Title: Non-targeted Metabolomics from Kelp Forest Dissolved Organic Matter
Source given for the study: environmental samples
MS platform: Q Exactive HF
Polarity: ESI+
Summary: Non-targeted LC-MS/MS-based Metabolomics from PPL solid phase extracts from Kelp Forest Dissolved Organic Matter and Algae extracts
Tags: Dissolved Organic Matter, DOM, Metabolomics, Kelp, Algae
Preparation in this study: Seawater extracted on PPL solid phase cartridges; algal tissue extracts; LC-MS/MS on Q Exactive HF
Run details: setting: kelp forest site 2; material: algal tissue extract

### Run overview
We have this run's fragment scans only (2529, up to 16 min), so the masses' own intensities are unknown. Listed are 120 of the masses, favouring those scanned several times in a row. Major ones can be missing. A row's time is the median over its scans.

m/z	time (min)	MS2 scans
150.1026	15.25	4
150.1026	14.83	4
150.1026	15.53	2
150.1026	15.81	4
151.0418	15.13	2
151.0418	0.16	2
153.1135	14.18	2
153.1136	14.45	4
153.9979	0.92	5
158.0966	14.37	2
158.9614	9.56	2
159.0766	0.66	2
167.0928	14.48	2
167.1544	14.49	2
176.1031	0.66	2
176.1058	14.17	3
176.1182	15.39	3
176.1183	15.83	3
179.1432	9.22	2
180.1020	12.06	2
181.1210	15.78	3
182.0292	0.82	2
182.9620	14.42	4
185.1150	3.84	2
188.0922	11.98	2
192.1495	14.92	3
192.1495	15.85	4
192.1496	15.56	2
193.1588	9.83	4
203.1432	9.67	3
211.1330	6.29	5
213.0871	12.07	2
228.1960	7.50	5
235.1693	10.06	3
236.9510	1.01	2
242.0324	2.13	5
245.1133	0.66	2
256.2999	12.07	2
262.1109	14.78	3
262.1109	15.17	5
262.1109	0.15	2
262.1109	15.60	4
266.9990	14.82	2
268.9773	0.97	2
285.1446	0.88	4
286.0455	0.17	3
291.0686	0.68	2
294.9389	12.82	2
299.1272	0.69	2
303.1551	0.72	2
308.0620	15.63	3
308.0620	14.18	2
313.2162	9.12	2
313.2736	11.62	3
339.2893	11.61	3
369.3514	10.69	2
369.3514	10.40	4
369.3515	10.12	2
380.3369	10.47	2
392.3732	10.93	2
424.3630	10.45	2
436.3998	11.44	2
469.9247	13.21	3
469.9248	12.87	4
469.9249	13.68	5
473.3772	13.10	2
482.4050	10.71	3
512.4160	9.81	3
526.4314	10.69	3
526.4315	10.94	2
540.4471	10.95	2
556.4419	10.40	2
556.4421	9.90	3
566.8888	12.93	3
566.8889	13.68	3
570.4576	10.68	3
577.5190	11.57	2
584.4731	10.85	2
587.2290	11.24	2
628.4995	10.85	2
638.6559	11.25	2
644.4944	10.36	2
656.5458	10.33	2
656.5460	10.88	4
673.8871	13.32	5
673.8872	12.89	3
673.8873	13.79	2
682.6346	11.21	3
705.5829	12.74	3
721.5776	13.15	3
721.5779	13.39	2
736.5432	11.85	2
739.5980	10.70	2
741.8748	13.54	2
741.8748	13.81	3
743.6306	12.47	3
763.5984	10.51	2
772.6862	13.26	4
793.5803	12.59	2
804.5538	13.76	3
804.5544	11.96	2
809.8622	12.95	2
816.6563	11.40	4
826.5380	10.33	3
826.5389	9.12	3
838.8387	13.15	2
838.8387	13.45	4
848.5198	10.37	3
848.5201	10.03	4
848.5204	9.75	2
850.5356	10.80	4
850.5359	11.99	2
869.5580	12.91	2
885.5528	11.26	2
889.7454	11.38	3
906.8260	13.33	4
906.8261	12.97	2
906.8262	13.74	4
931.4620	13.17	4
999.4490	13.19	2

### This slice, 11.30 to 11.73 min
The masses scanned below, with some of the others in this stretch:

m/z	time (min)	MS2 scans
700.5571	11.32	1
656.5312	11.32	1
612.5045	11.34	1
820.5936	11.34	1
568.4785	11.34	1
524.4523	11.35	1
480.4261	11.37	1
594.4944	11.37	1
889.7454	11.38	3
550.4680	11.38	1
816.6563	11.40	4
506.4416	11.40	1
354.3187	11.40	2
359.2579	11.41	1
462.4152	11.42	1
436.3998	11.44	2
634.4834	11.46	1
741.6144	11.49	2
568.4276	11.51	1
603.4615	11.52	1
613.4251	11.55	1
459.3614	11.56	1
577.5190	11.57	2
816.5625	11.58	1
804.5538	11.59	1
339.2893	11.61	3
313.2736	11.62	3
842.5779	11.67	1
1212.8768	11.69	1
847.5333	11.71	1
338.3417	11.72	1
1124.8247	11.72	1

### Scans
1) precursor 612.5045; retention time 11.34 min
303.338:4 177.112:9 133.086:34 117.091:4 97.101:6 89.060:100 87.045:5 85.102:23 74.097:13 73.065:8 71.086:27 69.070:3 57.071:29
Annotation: Tentatively CCCCCCCCCCCCOCCOCCOCCOCCOCCOCCOCCOCCOCCCC or a related isomer (C32H66O9, [M+NH4]+). Likely class: Organooxygen compounds.
Assigned peaks: 117.091: C6H13O2+ | 97.101: C7H13+ | 87.045: C4H7O2+ | 85.102: C6H13+ | 73.065: C4H9O+ | 71.086: C5H11+ | 57.071: C4H9+

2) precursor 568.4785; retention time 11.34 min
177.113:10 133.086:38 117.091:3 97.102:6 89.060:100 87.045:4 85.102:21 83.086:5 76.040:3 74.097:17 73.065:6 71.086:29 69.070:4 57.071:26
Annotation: Tentatively CCCCCCCCCCCCCCCCOCCOCCOCCOCCOCCOCCOCCO or a related isomer (C30H62O8, [M+NH4]+).
Assigned peaks: 97.102: C7H13+ | 85.102: C6H13+ | 83.086: C6H11+ | 73.065: C4H9O+ | 71.086: C5H11+ | 57.071: C4H9+

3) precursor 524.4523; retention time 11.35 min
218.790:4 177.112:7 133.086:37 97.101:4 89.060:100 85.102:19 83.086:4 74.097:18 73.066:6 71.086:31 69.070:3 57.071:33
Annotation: Tentatively CCCCCCCCCCCCCCCCOCCOCCOCCOCCOCCOCCO or a related isomer (C28H58O7, [M+NH4]+).
Assigned peaks: 97.101: C7H13+ | 85.102: C6H13+ | 83.086: C6H11+ | 73.066: C4H9O+ | 71.086: C5H11+ | 57.071: C4H9+

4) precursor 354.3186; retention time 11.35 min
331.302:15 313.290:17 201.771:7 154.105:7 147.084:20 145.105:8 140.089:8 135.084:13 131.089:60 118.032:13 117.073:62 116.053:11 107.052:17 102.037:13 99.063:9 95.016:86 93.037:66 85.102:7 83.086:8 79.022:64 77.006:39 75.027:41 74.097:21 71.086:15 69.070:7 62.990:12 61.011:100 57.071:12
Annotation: Low-mass fragments fit 83.086 C6H11+, 74.097 C4H12N+, 71.086 C5H11+, 69.070 C5H9+, 57.071 C4H9+.

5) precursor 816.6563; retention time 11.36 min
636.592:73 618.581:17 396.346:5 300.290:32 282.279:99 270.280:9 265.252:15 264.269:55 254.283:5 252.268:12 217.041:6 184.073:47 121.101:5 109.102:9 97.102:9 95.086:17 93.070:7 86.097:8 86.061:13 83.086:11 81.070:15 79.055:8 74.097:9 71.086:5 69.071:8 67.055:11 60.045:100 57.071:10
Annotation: Low-mass fragments fit 109.102 C8H13+, 97.102 C7H13+, 95.086 C7H11+, 93.070 C7H9+, 86.097 C5H12N+, 86.061 C4H8NO+, 83.086 C6H11+, 81.070 C6H9+, 79.055 C6H7+, 74.097 C4H12N+, 71.086 C5H11+, 67.055 C5H7+, 60.045 C2H6NO+, 57.071 C4H9+.

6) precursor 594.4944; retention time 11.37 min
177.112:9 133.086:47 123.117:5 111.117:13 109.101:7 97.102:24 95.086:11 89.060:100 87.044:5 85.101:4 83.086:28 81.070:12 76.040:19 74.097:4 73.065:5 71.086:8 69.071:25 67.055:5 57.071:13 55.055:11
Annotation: Tentatively CCCCCCCCC=CCCCCCCCCOCCOCCOCCOCCOCCOCCOCCO or a related isomer (C32H64O8, [M+NH4]+).
Assigned peaks: 123.117: C9H15+ | 111.117: C8H15+ | 109.101: C8H13+ | 97.102: C7H13+ | 95.086: C7H11+ | 87.044: C4H7O2+ | 85.101: C6H13+ | 83.086: C6H11+ | 81.070: C6H9+ | 73.065: C4H9O+ | 71.086: C5H11+ | 69.071: C5H9+ | 67.055: C5H7+ | 57.071: C4H9+ | 55.055: C4H7+

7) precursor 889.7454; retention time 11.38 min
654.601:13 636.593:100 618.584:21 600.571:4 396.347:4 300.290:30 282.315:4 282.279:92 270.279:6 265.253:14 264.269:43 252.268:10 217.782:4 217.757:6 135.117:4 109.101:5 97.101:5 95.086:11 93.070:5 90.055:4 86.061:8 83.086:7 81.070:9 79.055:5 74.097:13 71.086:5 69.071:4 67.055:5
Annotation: Likely the lipid HexCer 44:1;O4 (C50H97NO10, [M+NH4]+).
Assigned peaks: 636.593: C40H78NO4+ | 300.290: C18H38NO2+ | 282.279: C18H36NO+ | 265.253: C18H33O+ | 264.269: C18H34N+ | 109.101: C8H13+ | 97.101: C7H13+ | 95.086: C7H11+ | 93.070: C7H9+ | 86.061: C4H8NO+ | 83.086: C6H11+ | 81.070: C6H9+ | 79.055: C6H7+ | 74.097: C4H12N+ | 71.086: C5H11+ | 69.071: C5H9+ | 67.055: C5H7+

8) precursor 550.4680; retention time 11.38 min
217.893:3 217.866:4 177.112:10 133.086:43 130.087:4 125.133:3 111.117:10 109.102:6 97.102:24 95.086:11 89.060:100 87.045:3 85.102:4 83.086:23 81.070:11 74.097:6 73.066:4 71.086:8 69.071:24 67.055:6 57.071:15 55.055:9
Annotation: Tentatively CCCCCCCCC=CCCCCCCCCOCCOCCOCCOCCOCCOCCO or a related isomer (C30H60O7, [M+NH4]+).
Assigned peaks: 111.117: C8H15+ | 109.102: C8H13+ | 97.102: C7H13+ | 95.086: C7H11+ | 85.102: C6H13+ | 83.086: C6H11+ | 81.070: C6H9+ | 73.066: C4H9O+ | 71.086: C5H11+ | 69.071: C5H9+ | 67.055: C5H7+ | 57.071: C4H9+ | 55.055: C4H7+

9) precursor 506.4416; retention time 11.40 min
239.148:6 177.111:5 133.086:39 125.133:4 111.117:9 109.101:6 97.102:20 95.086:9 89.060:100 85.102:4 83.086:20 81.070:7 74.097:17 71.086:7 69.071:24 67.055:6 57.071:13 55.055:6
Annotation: Tentatively CCCCCCCCC=CCCCCCCCCOCCOCCOCCOCCOCCO or a related isomer (C28H56O6, [M+NH4]+). Likely class: Organooxygen compounds.
Assigned peaks: 111.117: C8H15+ | 109.101: C8H13+ | 97.102: C7H13+ | 95.086: C7H11+ | 85.102: C6H13+ | 83.086: C6H11+ | 81.070: C6H9+ | 71.086: C5H11+ | 69.071: C5H9+ | 67.055: C5H7+ | 57.071: C4H9+ | 55.055: C4H7+

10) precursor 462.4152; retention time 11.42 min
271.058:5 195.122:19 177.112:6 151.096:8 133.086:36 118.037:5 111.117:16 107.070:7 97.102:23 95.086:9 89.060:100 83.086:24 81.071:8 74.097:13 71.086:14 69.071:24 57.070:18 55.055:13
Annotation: Tentatively 2-[2-[2-(2-octadec-9-enoxyethoxy)ethoxy]ethoxy]ethanol, CCCCCCCCC=CCCCCCCCCOCCOCCOCCOCCO or a related isomer (C26H52O5, [M+NH4]+). Likely class: Organooxygen compounds.
Assigned peaks: 151.096: C6H15O4+ | 111.117: C8H15+ | 107.070: C4H11O3+ | 97.102: C7H13+ | 95.086: C7H11+ | 83.086: C6H11+ | 81.071: C6H9+ | 71.086: C5H11+ | 69.071: C5H9+ | 57.070: C4H9+ | 55.055: C4H7+

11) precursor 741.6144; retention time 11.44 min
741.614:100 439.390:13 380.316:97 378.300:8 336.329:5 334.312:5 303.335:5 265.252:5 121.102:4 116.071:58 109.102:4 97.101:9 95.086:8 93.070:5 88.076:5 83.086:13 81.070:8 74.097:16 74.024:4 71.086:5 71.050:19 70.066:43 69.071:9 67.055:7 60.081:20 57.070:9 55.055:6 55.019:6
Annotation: Low-mass fragments fit 116.071 C5H10NO2+, 97.101 C7H13+, 95.086 C7H11+, 93.070 C7H9+, 88.076 C4H10NO+, 83.086 C6H11+, 81.070 C6H9+, 74.097 C4H12N+, 71.050 C4H7O+, 70.066 C4H8N+, 69.071 C5H9+, 67.055 C5H7+, 60.081 C3H10N+, 57.070 C4H9+, 55.019 C3H3O+.

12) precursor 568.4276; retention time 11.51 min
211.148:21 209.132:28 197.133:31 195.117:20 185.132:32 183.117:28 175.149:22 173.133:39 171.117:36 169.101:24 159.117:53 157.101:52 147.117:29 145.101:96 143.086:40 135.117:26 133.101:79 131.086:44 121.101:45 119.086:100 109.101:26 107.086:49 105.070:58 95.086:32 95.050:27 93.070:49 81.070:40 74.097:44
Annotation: Low-mass fragments fit 173.133 C13H17+, 169.101 C13H13+, 159.117 C12H15+, 157.101 C12H13+, 147.117 C11H15+, 145.101 C11H13+, 143.086 C11H11+, 135.117 C10H15+, 133.101 C10H13+, 131.086 C10H11+, 121.101 C9H13+, 119.086 C9H11+, 109.101 C8H13+, 107.086 C8H11+, 105.070 C8H9+, 95.086 C7H11+, 95.050 C6H7O+, 93.070 C7H9+, 81.070 C6H9+, 74.097 C4H12N+.

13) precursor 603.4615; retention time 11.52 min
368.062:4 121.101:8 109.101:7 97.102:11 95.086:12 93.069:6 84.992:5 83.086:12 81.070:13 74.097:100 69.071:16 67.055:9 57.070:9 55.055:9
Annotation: Best ion formula, uncertain: C37H63O6+. This ion alone may not settle the call. Much of the strong signal is not assigned to this ion.

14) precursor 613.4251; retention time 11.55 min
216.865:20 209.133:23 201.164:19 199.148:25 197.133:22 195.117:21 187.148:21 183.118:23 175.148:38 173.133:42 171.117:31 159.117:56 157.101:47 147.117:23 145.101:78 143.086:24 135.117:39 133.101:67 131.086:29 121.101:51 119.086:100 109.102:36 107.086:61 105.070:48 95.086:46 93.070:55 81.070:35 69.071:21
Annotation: Best ion formula, uncertain: C41H57O4+.
Assigned peaks: 209.133: C16H17+ | 201.164: C15H21+ | 199.148: C15H19+ | 197.133: C15H17+ | 195.117: C15H15+ | 187.148: C14H19+ | 183.118: C14H15+ | 175.148: C13H19+ | 173.133: C13H17+ | 171.117: C13H15+ | 159.117: C12H15+ | 157.101: C12H13+ | 147.117: C11H15+ | 145.101: C11H13+ | 143.086: C11H11+ | 135.117: C10H15+ | 133.101: C10H13+ | 131.086: C10H11+ | 121.101: C9H13+ | 119.086: C9H11+ | 109.102: C8H13+ | 107.086: C8H11+ | 105.070: C8H9+ | 95.086: C7H11+ | 93.070: C7H9+ | 81.070: C6H9+ | 69.071: C5H9+

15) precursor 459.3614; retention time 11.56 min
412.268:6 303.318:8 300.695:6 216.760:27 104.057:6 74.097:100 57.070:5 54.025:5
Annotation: Tentative formulas, best first: C25H51N2O3S+, score 0.15. Low-mass fragments fit 74.097 C4H12N+, 57.070 C4H9+.

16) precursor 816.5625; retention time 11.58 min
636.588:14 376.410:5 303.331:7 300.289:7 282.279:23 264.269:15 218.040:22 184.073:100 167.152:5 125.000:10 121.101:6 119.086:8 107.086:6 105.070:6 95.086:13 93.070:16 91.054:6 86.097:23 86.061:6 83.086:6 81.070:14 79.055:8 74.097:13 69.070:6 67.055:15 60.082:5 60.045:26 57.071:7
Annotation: Low-mass fragments fit 121.101 C9H13+, 119.086 C9H11+, 107.086 C8H11+, 105.070 C8H9+, 95.086 C7H11+, 93.070 C7H9+, 91.054 C7H7+, 86.097 C5H12N+, 86.061 C4H8NO+, 83.086 C6H11+, 81.070 C6H9+, 79.055 C6H7+, 74.097 C4H12N+, 69.070 C5H9+, 67.055 C5H7+, 60.045 C2H6NO+, 57.071 C4H9+.

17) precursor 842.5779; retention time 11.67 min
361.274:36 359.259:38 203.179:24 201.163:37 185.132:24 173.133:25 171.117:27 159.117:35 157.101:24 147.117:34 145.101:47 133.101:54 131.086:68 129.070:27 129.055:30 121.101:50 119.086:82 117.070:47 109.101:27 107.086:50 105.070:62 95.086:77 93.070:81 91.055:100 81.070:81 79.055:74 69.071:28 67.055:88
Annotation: Low-mass fragments fit 173.133 C13H17+, 171.117 C13H15+, 159.117 C12H15+, 147.117 C11H15+, 145.101 C11H13+, 133.101 C10H13+, 131.086 C10H11+, 129.070 C10H9+, 129.055 C6H9O3+, 121.101 C9H13+, 119.086 C9H11+, 117.070 C9H9+, 109.101 C8H13+, 107.086 C8H11+, 105.070 C8H9+, 95.086 C7H11+, 93.070 C7H9+, 91.055 C7H7+, 81.070 C6H9+, 79.055 C6H7+, 69.071 C5H9+, 67.055 C5H7+.

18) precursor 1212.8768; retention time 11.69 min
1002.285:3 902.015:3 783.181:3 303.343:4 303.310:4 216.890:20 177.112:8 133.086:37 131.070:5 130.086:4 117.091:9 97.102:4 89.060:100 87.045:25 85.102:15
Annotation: Tentatively CCCCCCCCCCCCCCCCCCOCCOCCOCCOCCOCCOCCOCCOCCOCCOCCOCCOCCOCCOCCOCCOCCOCCOCCOCCOCCOCCO or a related isomer (C60H122O22, [M+NH4]+).
Ranked candidates for C60H122O22 [M+NH4]+: 0.42 CCCCCCCCCCCCCCCCCCOCCOCCOCCOCCOCCOCCOCCOCCOCCOCCOCCOCCOCCOCCOCCOCCOCCOCCOCCOCCOCCO | 0.58 not listed
Assigned peaks: 177.112: C8H17O4+ | 133.086: C6H13O3+ | 131.070: C6H11O3+ | 117.091: C6H13O2+ | 97.102: C7H13+ | 89.060: C4H9O2+ | 87.045: C4H7O2+ | 85.102: C6H13+

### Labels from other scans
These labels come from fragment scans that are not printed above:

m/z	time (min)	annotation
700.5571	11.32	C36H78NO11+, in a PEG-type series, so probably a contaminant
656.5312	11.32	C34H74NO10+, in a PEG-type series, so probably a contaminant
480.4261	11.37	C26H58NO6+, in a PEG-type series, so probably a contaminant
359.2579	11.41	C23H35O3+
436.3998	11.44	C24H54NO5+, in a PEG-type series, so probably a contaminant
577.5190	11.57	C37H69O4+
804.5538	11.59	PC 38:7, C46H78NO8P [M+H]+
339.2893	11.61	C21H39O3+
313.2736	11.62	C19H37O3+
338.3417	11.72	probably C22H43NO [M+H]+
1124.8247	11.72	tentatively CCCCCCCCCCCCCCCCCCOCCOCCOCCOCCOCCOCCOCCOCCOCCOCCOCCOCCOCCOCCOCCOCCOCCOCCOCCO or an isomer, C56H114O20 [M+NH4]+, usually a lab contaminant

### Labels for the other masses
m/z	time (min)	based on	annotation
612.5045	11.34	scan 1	tentatively CCCCCCCCCCCCOCCOCCOCCOCCOCCOCCOCCOCCOCCCC or an isomer, C32H66O9 [M+NH4]+, usually a lab contaminant
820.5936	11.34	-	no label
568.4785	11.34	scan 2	tentatively CCCCCCCCCCCCCCCCOCCOCCOCCOCCOCCOCCOCCO or an isomer, C30H62O8 [M+NH4]+, usually a lab contaminant
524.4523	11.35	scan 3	tentatively CCCCCCCCCCCCCCCCOCCOCCOCCOCCOCCOCCO or an isomer, C28H58O7 [M+NH4]+, usually a lab contaminant
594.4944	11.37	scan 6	tentatively CCCCCCCCC=CCCCCCCCCOCCOCCOCCOCCOCCOCCOCCO or an isomer, C32H64O8 [M+NH4]+, usually a lab contaminant
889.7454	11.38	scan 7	likely HexCer 44:1;O4, C50H97NO10 [M+NH4]+
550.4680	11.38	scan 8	tentatively CCCCCCCCC=CCCCCCCCCOCCOCCOCCOCCOCCOCCO or an isomer, C30H60O7 [M+NH4]+, usually a lab contaminant
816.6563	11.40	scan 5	no label
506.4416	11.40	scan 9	tentatively CCCCCCCCC=CCCCCCCCCOCCOCCOCCOCCOCCO or an isomer, C28H56O6 [M+NH4]+, usually a lab contaminant
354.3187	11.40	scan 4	no label
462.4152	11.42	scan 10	tentatively 2-[2-[2-(2-octadec-9-enoxyethoxy)ethoxy]ethoxy]ethanol or an isomer, C26H52O5 [M+NH4]+, usually a lab contaminant
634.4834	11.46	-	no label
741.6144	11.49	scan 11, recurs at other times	no label (perhaps background, or a peak's tail)
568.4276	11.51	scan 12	no label
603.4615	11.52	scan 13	tentatively C37H63O6+ (the spectrum may be mixed)
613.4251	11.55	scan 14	tentatively C41H57O4+
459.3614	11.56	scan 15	no label
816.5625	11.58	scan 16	no label
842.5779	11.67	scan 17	no label
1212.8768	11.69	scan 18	tentatively CCCCCCCCCCCCCCCCCCOCCOCCOCCOCCOCCOCCOCCOCCOCCOCCOCCOCCOCCOCCOCCOCCOCCOCCOCCOCCOCCO or an isomer, C60H122O22 [M+NH4]+, usually a lab contaminant
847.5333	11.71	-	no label